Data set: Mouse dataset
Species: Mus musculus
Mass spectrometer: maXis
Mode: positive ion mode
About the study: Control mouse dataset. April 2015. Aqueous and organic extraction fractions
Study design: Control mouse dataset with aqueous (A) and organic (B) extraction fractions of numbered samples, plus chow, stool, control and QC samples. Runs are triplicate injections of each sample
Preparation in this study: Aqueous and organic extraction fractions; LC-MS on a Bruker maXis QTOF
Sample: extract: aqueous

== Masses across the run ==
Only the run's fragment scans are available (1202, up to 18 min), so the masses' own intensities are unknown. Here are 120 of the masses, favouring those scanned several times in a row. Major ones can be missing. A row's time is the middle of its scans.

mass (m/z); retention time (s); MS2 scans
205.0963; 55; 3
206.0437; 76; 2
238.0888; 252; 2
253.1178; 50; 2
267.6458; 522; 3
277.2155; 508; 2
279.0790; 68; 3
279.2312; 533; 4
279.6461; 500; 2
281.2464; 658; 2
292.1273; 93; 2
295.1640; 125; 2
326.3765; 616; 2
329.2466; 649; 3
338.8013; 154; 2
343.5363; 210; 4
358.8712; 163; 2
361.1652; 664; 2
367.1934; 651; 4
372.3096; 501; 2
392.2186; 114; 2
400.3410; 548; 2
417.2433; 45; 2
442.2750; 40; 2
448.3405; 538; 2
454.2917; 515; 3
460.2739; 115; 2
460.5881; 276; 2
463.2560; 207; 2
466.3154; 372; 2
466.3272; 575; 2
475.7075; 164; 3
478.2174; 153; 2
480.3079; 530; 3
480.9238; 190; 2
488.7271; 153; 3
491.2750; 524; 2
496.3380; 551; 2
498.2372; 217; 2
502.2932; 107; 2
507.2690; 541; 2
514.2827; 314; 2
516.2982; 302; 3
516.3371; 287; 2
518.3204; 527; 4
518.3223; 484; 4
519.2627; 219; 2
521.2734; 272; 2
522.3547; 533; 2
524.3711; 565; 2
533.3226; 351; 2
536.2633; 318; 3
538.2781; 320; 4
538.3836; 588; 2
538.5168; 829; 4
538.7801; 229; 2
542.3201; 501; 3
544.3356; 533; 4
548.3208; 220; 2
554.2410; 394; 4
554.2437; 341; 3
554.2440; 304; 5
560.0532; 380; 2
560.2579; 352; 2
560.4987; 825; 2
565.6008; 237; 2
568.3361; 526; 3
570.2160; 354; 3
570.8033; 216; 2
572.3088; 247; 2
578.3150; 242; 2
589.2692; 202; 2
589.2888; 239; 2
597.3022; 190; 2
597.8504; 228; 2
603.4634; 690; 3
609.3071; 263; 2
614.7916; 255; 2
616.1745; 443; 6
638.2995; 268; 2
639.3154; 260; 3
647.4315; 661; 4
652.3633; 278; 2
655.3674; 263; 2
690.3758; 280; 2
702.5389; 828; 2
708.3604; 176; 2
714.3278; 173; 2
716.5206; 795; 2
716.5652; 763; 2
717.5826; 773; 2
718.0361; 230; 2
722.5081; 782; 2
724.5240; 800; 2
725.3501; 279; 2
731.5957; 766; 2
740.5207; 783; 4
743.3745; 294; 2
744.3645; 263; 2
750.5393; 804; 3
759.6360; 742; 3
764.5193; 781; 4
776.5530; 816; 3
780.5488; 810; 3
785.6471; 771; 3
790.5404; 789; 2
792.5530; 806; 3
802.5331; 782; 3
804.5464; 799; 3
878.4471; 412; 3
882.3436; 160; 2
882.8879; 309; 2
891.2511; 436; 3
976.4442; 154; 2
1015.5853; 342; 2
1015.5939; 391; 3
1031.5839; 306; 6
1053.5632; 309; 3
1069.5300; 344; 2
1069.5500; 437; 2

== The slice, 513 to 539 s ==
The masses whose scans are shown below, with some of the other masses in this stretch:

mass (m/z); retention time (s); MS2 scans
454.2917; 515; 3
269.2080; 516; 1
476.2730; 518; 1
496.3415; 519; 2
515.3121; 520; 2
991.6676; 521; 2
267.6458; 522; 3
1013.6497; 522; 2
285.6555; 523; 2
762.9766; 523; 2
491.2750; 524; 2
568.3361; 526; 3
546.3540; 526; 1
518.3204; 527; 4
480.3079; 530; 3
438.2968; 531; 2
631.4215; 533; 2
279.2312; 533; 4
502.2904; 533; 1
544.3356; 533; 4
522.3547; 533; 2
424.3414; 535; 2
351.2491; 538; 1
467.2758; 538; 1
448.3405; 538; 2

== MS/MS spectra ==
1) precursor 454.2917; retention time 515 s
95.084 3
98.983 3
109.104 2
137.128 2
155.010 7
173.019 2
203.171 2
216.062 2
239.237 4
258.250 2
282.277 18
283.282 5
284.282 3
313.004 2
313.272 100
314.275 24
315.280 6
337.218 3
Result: Lipid: LPE 16:0 (C21H44NO7P, [M+H]+).
Peak assignments: 155.010 C3H8O5P+; 239.237 C16H31O+; 282.277 C18H36NO+ (loss of C3H9O6P); 313.272 C19H37O3+ (loss of C2H8NO4P)

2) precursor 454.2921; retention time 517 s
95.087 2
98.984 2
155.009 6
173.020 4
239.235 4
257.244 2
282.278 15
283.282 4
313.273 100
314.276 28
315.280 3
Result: Fragments are those of a lysophosphatidylethanolamine. Mass fits LPE 16:0, C21H44NO7P, as [M+H]+.
Peak assignments: 155.009 C3H8O5P+; 282.278 C18H36NO+ (loss of C3H9O6P); 313.273 C19H37O3+ (loss of C2H8NO4P)

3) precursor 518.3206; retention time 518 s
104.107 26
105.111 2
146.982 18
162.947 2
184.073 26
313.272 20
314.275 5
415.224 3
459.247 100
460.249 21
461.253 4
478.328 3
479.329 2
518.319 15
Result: [M+Na]+ of LPC 16:0, C24H50NO7P. (p = 0.96).
Peak assignments: 104.107 C5H14NO+; 146.982 C2H5NaO4P+; 313.272 C19H37O3+; 459.247 C21H41NaO7P+ (loss of C3H9N); 518.319 C24H50NNaO7P+ (precursor)

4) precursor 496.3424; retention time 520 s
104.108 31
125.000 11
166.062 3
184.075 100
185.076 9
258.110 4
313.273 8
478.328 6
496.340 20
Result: LPC 16:0, C24H50NO7P, [M+H]+ (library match). Branching and the place of the chain on the backbone are not determined. Class: lysophosphatidylcholine.
Peak assignments: 104.108 C5H14NO+; 125.000 C2H6O4P+; 166.062 C5H13NO3P+; 184.075 C12H10NO+; 313.273 C19H37O3+ (loss of C5H14NO4P); 478.328 C24H49NO6P+ (loss of H2O); 496.340 C24H51NO7P+ (precursor)

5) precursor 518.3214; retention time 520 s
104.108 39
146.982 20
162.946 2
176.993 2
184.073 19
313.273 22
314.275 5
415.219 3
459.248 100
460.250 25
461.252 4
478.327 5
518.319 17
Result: [M+Na]+ of LPC 16:0, C24H50NO7P. (p = 0.96).
Peak assignments: 104.108 C5H14NO+; 146.982 C2H5NaO4P+; 313.273 C19H37O3+; 459.248 C21H41NaO7P+ (loss of C3H9N); 518.319 C24H50NNaO7P+ (precursor)

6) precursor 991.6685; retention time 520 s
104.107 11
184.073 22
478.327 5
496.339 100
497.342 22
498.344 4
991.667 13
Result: The ion is C48H101N2O14P2+. (p = 0.98). Class: Glycerophospholipids.
Peak assignments: 104.107 C5H14NO+; 184.073 C5H15NO4P+; 991.667 C48H101N2O14P2+ (precursor)

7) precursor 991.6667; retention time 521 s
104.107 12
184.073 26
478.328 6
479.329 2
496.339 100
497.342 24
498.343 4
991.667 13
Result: The ion is C48H101N2O14P2+. (p = 0.98). Class: Glycerophospholipids.
Peak assignments: 104.107 C5H14NO+; 184.073 C5H15NO4P+; 991.667 C48H101N2O14P2+ (precursor)

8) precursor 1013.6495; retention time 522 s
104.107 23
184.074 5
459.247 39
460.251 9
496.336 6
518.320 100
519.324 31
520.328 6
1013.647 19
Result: Elutes with scan 4, and the two masses fit one molecule, C24H50NO7P, as [M+H]+ there and [2M+Na]+ here. That would make the ion C48H100N2NaO14P2+.
Peak assignments: 104.107 C5H14NO+; 1013.647 C48H100N2NaO14P2+ (precursor)

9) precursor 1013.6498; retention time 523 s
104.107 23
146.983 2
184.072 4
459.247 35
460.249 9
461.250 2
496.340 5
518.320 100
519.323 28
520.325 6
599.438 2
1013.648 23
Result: Comes out with scan 4, and together they fit one molecule, C24H50NO7P, as [M+H]+ there and [2M+Na]+ here. So this ion is probably C48H100N2NaO14P2+.
Peak assignments: 104.107 C5H14NO+; 1013.648 C48H100N2NaO14P2+ (precursor)

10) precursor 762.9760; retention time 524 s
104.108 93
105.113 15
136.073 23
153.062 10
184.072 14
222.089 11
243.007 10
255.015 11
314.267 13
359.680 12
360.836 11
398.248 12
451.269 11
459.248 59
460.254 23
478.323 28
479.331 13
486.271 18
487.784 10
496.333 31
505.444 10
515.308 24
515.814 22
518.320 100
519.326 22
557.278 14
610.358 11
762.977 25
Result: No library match. No formula scored well. Fragments with one fitting formula: 104.108 C5H14NO+.

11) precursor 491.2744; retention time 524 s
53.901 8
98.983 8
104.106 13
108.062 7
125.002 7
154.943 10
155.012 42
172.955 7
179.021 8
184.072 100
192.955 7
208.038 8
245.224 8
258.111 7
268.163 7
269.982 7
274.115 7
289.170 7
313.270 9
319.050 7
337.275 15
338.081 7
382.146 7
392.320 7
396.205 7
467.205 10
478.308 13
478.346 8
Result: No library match. No formula scored well. Fragments with one fitting formula: 104.106 C5H14NO+.

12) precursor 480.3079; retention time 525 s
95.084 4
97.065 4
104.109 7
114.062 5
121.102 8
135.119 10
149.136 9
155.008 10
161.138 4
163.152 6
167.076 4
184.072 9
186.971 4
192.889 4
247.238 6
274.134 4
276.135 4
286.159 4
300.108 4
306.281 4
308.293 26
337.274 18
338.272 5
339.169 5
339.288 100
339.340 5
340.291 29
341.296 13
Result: The ion is C23H47NO7P+. (p = 0.98). Class: Glycerophospholipids.
Peak assignments: 121.102 C9H13+; 184.072 C5H15NO4P+; 276.135 C12H23NO4P+; 308.293 C20H38NO+ (loss of C3H9O6P); 337.274 C21H37O3+; 339.288 C21H39O3+ (loss of C2H8NO4P)

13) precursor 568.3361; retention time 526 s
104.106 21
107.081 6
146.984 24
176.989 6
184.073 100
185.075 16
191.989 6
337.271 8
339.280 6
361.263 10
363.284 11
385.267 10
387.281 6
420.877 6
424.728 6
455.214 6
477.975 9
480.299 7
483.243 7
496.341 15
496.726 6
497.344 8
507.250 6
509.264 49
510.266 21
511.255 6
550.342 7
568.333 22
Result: The ion is C28H52NNaO7P+. (p = 0.98). Class: Glycerophospholipids. This ion alone may not settle the call.
Peak assignments: 104.106 C5H14NO+; 146.984 C4H4O4P+; 363.284 C21H40NaO3+; 455.214 C21H37NaO7P+ (loss of C7H15N); 483.243 C23H41NaO7P+ (loss of C5H11N); 496.341 C24H51NO7P+ (loss of C4HNa); 509.264 C25H43NaO7P+ (loss of C3H9N); 568.333 C28H52NNaO7P+ (precursor)

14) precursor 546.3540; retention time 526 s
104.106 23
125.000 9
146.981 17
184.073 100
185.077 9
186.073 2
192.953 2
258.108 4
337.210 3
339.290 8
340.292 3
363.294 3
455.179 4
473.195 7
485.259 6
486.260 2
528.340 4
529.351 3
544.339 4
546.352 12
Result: A weak lead: LPC 20:3, C28H52NO7P, [M+H]+. (p = 0.70).
Peak assignments: 104.106 C5H14NO+; 125.000 C2H6O4P+; 184.073 C5H15NO4P+; 339.290 C21H39O3+; 546.352 C28H53NO7P+ (precursor)

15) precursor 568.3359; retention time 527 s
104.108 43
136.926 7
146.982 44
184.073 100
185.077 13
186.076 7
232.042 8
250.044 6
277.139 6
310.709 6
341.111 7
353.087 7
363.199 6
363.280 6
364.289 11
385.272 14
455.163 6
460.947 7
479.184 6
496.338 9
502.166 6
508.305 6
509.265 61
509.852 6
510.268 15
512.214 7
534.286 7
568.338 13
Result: Elutes with scan 14, and the two masses fit one molecule, C28H52NO7P, as [M+H]+ there and [M+Na]+ here. So this ion is probably C28H52NNaO7P+.
Peak assignments: 104.108 C5H14NO+; 146.982 C2H5NaO4P+; 250.044 C6H14NNaO6P+; 277.139 C14H22NaO4+; 341.111 C14H23NaO6P+; 496.338 C24H51NO7P+ (loss of C4HNa); 509.265 C25H43NaO7P+ (loss of C3H9N); 568.338 C28H52NNaO7P+ (precursor)

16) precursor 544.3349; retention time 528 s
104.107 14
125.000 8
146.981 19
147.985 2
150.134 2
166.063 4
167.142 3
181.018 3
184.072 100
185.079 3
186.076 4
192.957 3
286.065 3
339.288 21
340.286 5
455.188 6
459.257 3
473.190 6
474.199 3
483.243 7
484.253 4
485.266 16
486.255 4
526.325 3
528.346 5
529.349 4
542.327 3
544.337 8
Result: The ion is C26H52NNaO7P+. (p = 0.95). Class: Glycerophospholipids.
Peak assignments: 104.107 C5H14NO+; 146.981 C2H5NaO4P+; 485.266 C23H43NaO7P+ (loss of C3H9N); 544.337 C26H52NNaO7P+ (precursor)

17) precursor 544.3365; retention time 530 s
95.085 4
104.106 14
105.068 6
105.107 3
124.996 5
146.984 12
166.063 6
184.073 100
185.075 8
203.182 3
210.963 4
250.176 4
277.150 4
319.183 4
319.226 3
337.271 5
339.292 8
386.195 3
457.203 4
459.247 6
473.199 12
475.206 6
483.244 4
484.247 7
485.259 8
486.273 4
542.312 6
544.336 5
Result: The ion is C26H52NNaO7P+. (p = 0.97). Class: Glycerophospholipids. This ion alone may not settle the call.
Peak assignments: 104.106 C5H14NO+; 146.984 C4H4O4P+; 250.176 C13H25NNaO2+; 459.247 C21H41NaO7P+ (loss of C5H11N); 485.259 C23H43NaO7P+ (loss of C3H9N); 544.336 C26H52NNaO7P+ (precursor)

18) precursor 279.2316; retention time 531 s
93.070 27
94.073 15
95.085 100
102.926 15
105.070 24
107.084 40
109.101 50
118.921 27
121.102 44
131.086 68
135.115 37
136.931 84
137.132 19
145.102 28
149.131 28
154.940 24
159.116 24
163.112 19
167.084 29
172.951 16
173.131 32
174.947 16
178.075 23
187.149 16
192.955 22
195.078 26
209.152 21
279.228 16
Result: The ion is C18H31O2+. (p = 0.90).
Peak assignments: 93.070 C7H9+ (loss of C11H22O2); 95.085 C7H11+ (loss of C11H20O2); 105.070 C8H9+ (loss of C10H22O2); 107.084 C8H11+ (loss of C10H20O2); 109.101 C8H13+ (loss of C10H18O2); 121.102 C9H13+ (loss of C9H18O2); 131.086 C10H11+; 135.115 C10H15+ (loss of C8H16O2); 137.132 C10H17+ (loss of C8H14O2); 149.131 C11H17+ (loss of C7H14O2); 163.112 C11H15O+ (loss of C7H16O); 209.152 C13H21O2+ (loss of C5H10); 279.228 C18H31O2+ (precursor)

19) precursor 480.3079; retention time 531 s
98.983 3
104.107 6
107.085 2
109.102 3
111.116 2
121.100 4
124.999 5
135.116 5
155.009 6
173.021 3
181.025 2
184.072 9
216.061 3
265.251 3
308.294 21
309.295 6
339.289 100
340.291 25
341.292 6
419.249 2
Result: The ion is C23H47NO7P+. (p = 1.00). Class: Glycerophospholipids.
Peak assignments: 104.107 C5H14NO+; 124.999 C2H6O4P+; 135.116 C10H15+; 155.009 C3H8O5P+; 184.072 C5H15NO4P+; 308.294 C20H38NO+ (loss of C3H9O6P); 339.289 C21H39O3+ (loss of C2H8NO4P)

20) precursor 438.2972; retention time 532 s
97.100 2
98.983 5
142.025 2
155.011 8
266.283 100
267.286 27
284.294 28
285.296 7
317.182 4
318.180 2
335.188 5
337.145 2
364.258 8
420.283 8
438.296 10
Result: Level 3: C21H44NO6P | [M+H]+ | LPE O-16:1 or isomer.
Peak assignments: 97.100 C7H13+; 98.983 H4O4P+; 142.025 C2H9NO4P+; 266.283 C18H36N+ (loss of C3H9O6P); 284.294 C18H38NO+ (loss of C3H7O5P); 364.258 C18H39NO4P+ (loss of C3H6O2); 420.283 C21H43NO5P+ (loss of H2O); 438.296 C21H45NO6P+ (precursor)

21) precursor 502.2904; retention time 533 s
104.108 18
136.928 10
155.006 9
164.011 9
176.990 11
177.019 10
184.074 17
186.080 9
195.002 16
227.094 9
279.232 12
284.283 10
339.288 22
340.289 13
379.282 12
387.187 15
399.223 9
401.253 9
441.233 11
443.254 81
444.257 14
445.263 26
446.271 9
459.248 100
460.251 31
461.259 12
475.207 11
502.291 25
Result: Likely the lipid LPE 18:1 (C23H46NO7P, [M+Na]+). (p = 0.72).
Peak assignments: 104.108 C5H14NO+; 176.990 C3H7NaO5P+; 177.019 C9H5O4+; 195.002 C3H9NaO6P+; 279.232 C18H31O2+; 379.282 C21H40NaO4+ (loss of C2H6NO3P); 387.187 C17H33NaO6P+ (loss of C6H13NO); 399.223 C19H37NaO5P+ (loss of C4H9NO2); 441.233 C21H39NaO6P+ (loss of C2H7NO); 445.263 C21H43NaO6P+ (loss of C2H3NO); 459.248 C21H41NaO7P+ (loss of C2H5N); 461.259 C21H43NaO7P+ (loss of C2H3N); 502.291 C23H46NNaO7P+ (precursor)

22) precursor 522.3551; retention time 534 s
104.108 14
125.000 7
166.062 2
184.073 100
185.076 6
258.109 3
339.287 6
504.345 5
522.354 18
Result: Fragments are those of a lysophosphatidylcholine. Mass fits LPC 18:1, C26H52NO7P, as [M+H]+.
Peak assignments: 104.108 C5H14NO+; 125.000 C2H6O4P+; 339.287 C21H39O3+ (loss of C5H14NO4P); 504.345 C26H51NO6P+ (loss of H2O); 522.354 C26H53NO7P+ (precursor)

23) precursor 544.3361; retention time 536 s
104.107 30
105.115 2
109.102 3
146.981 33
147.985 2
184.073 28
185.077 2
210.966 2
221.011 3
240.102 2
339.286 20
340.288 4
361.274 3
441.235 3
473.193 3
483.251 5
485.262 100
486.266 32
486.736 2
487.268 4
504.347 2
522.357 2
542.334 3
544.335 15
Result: Appears at about the same time as scan 22, and together they fit one molecule, C26H52NO7P, as [M+H]+ there and [M+Na]+ here. So this ion is probably C26H52NNaO7P+.
Peak assignments: 104.107 C5H14NO+; 146.981 C2H5NaO4P+; 485.262 C23H43NaO7P+ (loss of C3H9N); 544.335 C26H52NNaO7P+ (precursor)

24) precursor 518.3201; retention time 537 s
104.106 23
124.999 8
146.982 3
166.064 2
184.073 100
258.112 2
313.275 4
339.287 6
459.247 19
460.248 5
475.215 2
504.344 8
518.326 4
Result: The ion is C24H50NNaO7P+. (p = 1.00). Class: Glycerophospholipids.
Peak assignments: 104.106 C5H14NO+; 313.275 C19H37O3+; 459.247 C21H41NaO7P+ (loss of C3H9N)

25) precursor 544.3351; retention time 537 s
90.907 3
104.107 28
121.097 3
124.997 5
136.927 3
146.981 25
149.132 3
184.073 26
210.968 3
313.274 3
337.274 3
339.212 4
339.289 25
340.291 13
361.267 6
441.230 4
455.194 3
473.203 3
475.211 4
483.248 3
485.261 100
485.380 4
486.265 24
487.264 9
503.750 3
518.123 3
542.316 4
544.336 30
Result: Appears at about the same time as scan 22, and the two masses fit one molecule, C26H52NO7P, as [M+H]+ there and [M+Na]+ here. So this ion is probably C26H52NNaO7P+.
Peak assignments: 104.107 C5H14NO+; 146.981 C2H5NaO4P+; 485.261 C23H43NaO7P+ (loss of C3H9N); 544.336 C26H52NNaO7P+ (precursor)

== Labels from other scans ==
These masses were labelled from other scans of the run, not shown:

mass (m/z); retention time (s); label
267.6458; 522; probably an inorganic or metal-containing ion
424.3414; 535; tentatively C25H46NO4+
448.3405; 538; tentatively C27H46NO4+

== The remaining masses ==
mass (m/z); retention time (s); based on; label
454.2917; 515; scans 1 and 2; LPE 16:0, C21H44NO7P [M+H]+
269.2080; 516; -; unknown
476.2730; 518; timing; probably [M+Na]+ of the molecule that gives 454.2917 (LPE 16:0)
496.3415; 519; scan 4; putatively LPC 16:0, C24H50NO7P [M+H]+
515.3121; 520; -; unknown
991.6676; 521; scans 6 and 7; C48H101N2O14P2+
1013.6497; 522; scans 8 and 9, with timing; probably [2M+Na]+ of the molecule that gives 496.3415 (putatively LPC 16:0)
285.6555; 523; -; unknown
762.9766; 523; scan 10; unknown
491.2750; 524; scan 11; unknown
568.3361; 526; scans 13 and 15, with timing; probably [M+Na]+ of the molecule that gives 546.3540 (tentatively LPC 20:3)
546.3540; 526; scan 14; tentatively LPC 20:3, C28H52NO7P [M+H]+
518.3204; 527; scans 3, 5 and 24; LPC 16:0, C24H50NO7P [M+Na]+
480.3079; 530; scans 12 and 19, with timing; probably [M+H]+ of the molecule that gives 502.2904 (likely LPE 18:1)
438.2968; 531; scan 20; tentatively LPE O-16:1 or an isomer, C21H44NO6P [M+H]+
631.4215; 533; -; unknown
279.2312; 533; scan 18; C18H31O2+
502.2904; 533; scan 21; likely LPE 18:1, C23H46NO7P [M+Na]+
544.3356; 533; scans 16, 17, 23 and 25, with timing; probably [M+Na]+ of the molecule that gives 522.3547 (LPC 18:1)
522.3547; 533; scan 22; LPC 18:1, C26H52NO7P [M+H]+
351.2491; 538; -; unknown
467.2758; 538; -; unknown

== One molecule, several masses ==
- At 515 s, 2 masses probably come from one molecule, LPE 16:0 (C21H44NO7P): 454.2917 [M+H]+ and 476.2730 [M+Na]+.
- At 519 s, 2 masses probably come from one molecule, putatively LPC 16:0 (C24H50NO7P): 496.3415 [M+H]+ and 1013.6497 [2M+Na]+.
- At 526 s, 2 masses probably come from one molecule, tentatively LPC 20:3 (C28H52NO7P): 546.3540 [M+H]+ and 568.3361 [M+Na]+.
- At 533 s, 2 masses probably come from one molecule, likely LPE 18:1 (C23H46NO7P): 502.2904 [M+Na]+ and 480.3079 [M+H]+.
- At 533 s, 2 masses probably come from one molecule, LPC 18:1 (C26H52NO7P): 522.3547 [M+H]+ and 544.3356 [M+Na]+.